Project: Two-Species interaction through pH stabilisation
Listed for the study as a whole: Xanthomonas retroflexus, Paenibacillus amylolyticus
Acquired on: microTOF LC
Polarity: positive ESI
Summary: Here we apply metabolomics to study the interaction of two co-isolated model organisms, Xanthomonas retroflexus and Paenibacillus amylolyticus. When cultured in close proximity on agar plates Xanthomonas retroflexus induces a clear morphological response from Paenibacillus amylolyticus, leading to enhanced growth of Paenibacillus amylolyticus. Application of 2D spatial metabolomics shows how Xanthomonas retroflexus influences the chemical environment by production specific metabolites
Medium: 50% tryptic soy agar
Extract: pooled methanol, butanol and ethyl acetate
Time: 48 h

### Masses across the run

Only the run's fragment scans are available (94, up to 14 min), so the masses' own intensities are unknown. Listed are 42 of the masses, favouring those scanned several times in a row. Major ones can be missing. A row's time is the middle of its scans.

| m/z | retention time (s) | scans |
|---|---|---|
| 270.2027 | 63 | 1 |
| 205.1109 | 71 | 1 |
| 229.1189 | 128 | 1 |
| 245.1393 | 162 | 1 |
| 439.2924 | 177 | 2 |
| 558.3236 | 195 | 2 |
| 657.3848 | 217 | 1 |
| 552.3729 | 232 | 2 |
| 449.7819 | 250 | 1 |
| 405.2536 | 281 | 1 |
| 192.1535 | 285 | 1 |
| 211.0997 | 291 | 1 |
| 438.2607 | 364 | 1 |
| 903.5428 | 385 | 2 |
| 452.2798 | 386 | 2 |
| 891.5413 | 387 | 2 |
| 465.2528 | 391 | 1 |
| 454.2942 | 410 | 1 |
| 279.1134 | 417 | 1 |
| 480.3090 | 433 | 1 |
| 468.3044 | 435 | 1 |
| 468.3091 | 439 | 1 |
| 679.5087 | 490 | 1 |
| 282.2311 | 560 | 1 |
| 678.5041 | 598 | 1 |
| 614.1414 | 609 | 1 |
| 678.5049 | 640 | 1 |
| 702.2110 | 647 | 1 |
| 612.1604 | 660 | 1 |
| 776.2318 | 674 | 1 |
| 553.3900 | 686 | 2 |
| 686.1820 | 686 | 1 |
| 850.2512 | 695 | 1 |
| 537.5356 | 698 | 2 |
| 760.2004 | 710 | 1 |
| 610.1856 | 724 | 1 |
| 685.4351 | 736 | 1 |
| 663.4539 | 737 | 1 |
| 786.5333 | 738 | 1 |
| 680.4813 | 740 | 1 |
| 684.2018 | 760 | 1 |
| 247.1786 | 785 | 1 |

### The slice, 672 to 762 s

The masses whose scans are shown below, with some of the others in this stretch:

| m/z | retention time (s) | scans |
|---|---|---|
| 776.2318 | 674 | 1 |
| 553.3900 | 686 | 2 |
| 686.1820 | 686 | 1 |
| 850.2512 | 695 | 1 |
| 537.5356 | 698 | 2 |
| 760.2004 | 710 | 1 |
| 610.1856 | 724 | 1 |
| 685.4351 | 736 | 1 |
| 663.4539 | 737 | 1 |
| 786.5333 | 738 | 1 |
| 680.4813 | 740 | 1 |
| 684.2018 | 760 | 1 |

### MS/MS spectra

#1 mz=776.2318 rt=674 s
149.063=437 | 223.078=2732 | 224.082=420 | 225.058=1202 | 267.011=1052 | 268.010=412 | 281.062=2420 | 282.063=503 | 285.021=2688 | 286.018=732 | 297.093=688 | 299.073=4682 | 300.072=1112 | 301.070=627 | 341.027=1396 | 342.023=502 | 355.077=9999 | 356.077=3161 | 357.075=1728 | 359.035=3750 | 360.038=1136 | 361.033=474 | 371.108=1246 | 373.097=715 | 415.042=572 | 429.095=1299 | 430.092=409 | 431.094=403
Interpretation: Likely siloxane background ion. This scan alone may not settle the call.

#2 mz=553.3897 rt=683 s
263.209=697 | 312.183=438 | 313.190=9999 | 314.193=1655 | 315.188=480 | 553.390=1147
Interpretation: Ion formula probably C30H58NaO5S+. This scan alone may not settle the call. Some main peaks are unassigned, so the spectrum may be mixed.

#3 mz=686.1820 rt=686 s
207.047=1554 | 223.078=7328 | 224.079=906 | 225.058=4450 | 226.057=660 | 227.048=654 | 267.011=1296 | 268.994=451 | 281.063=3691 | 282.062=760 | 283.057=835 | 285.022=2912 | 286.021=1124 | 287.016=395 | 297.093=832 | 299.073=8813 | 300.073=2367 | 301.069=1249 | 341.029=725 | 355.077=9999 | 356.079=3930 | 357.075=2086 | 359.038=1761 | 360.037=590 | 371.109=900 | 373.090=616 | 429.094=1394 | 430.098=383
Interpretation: Likely siloxane background ion. This scan alone may not settle the call.

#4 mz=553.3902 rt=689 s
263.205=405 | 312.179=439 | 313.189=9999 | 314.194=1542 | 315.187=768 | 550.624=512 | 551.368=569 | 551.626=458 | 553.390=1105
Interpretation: Ion formula probably C30H58NaO5S+. Some main peaks are unassigned, so the spectrum may be mixed.

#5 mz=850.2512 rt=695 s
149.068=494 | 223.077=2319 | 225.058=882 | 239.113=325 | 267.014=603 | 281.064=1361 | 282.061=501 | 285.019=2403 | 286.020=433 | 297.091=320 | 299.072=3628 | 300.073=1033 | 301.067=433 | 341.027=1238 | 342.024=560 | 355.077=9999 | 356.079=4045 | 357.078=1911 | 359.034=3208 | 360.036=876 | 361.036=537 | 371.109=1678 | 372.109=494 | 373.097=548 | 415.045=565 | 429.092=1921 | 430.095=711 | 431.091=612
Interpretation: Likely siloxane background ion. This scan alone may not settle the call.

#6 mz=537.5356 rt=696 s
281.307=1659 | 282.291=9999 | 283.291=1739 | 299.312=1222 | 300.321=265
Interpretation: [M+H]+ of C34H68N2O2; a weak lead is N-[2-(hexadecanoylamino)ethyl]hexadecanamide, CCCCCCCCCCCCCCCC(=O)NCCNC(=O)CCCCCCCCCCCCCCC or something close to it. Likely class: Fatty Acyls.

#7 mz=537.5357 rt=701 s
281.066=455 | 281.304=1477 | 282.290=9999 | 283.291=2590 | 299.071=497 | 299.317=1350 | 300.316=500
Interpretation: [M+H]+ of C34H68N2O2; a weak lead is N-[2-(hexadecanoylamino)ethyl]hexadecanamide, CCCCCCCCCCCCCCCC(=O)NCCNC(=O)CCCCCCCCCCCCCCC or something close to it.

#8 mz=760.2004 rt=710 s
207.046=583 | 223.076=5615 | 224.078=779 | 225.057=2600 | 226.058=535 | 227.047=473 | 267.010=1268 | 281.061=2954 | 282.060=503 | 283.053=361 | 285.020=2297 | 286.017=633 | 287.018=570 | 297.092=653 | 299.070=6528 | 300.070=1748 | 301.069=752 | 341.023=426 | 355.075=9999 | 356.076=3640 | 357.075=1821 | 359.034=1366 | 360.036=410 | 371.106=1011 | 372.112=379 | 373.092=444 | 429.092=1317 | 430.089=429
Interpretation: Likely siloxane background ion. This scan alone may not settle the call.

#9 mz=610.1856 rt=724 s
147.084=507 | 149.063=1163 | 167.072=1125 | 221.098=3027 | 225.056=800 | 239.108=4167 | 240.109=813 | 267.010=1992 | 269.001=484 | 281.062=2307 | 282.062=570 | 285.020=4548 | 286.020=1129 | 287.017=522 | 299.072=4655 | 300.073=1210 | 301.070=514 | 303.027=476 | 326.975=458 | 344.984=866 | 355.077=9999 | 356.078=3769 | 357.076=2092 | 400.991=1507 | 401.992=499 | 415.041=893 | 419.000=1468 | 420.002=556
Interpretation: Likely siloxane background ion. This scan alone may not settle the call.

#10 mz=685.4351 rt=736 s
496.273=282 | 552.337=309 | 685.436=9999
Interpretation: Likely Tris(2,4-di-tert-butylphenyl)phosphate, CC(C)(C)c1ccc(OP(=O)(Oc2ccc(C(C)(C)C)cc2C(C)(C)C)Oc2ccc(C(C)(C)C)cc2C(C)(C)C)c(C(C)(C)C)c1 (C42H63O4P, [M+Na]+). Another ion of the same compound would help confirm this.

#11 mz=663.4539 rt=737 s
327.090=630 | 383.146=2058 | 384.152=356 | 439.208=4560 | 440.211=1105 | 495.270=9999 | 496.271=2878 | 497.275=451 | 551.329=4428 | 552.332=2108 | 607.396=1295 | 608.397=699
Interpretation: Appears at about the same time as scan 10, and the two masses fit one molecule, C42H63O4P, as [M+Na]+ there and [M+H]+ here. Likely Tris(2,4-di-tert-butylphenyl)phosphate, CC(C)(C)c1ccc(OP(=O)(Oc2ccc(C(C)(C)C)cc2C(C)(C)C)Oc2ccc(C(C)(C)C)cc2C(C)(C)C)c(C(C)(C)C)c1 (C42H63O4P, [M+H]+). Likely class: Organic phosphoric acids and derivatives.
Candidates for C42H63O4P [M+H]+, with the chance of each:
  0.84 Tris(2,4-di-tert-butylphenyl)phosphate, CC(C)(C)c1ccc(OP(=O)(Oc2ccc(C(C)(C)C)cc2C(C)(C)C)Oc2ccc(C(C)(C)C)cc2C(C)(C)C)c(C(C)(C)C)c1
  0.16 other
Peak formulas, by exact mass:
  m/z 383.146 C22H24O4P+
  m/z 439.208 C26H32O4P+
  m/z 495.270 C30H40O4P+
  m/z 551.329 C34H48O4P+
  m/z 607.396 C38H56O4P+ (C4H8 lost)

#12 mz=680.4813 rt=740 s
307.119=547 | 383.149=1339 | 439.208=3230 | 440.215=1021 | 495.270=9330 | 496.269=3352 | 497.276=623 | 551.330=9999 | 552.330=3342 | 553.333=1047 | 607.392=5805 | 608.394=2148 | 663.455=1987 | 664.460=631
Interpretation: Elutes with scan 10, and together they fit one molecule, C42H63O4P, as [M+Na]+ there and [M+NH4]+ here. The ion is then C42H67NO4P+.
Peak formulas, by exact mass:
  m/z 439.208 C26H32O4P+
  m/z 495.270 C30H40O4P+
  m/z 496.269 C29H39NO4P+
  m/z 551.330 C34H48O4P+
  m/z 552.330 C33H47NO4P+
  m/z 607.392 C38H56O4P+ (C4H11N lost)
  m/z 663.455 C42H64O4P+ (NH3 lost)

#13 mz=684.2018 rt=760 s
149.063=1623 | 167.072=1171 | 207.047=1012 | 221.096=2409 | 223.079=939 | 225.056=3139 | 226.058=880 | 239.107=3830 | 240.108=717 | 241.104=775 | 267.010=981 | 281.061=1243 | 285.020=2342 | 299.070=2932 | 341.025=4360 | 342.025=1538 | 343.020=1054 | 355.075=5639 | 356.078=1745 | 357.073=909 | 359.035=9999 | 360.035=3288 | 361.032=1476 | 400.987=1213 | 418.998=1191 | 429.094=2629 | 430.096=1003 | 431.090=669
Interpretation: Likely siloxane background ion. This scan alone may not settle the call.

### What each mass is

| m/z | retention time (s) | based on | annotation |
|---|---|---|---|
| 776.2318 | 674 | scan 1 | probably a siloxane background ion |
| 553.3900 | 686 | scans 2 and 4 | tentatively C30H58NaO5S+ (the spectrum may be mixed) |
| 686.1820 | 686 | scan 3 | probably a siloxane background ion |
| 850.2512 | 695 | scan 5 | probably a siloxane background ion |
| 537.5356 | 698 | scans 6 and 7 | tentatively N-[2-(hexadecanoylamino)ethyl]hexadecanamide or an isomer, C34H68N2O2 [M+H]+, usually a lab contaminant |
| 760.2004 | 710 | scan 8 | probably a siloxane background ion |
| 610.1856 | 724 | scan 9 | probably a siloxane background ion |
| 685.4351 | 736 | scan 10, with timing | probably [M+Na]+ of the molecule that gives 663.4539 (likely Tris(2,4-di-tert-butylphenyl)phosphate), usually a lab contaminant |
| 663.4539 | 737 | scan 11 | likely Tris(2,4-di-tert-butylphenyl)phosphate, C42H63O4P [M+H]+, usually a lab contaminant |
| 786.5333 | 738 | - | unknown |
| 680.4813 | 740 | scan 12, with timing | probably [M+NH4]+ of the molecule that gives 663.4539 (likely Tris(2,4-di-tert-butylphenyl)phosphate), usually a lab contaminant |
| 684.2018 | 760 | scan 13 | probably a siloxane background ion |

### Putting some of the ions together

- At 737 s, 3 masses probably come from one molecule, likely Tris(2,4-di-tert-butylphenyl)phosphate (C42H63O4P), usually a lab contaminant: 663.4539 [M+H]+, 685.4351 [M+Na]+ and 680.4813 [M+NH4]+.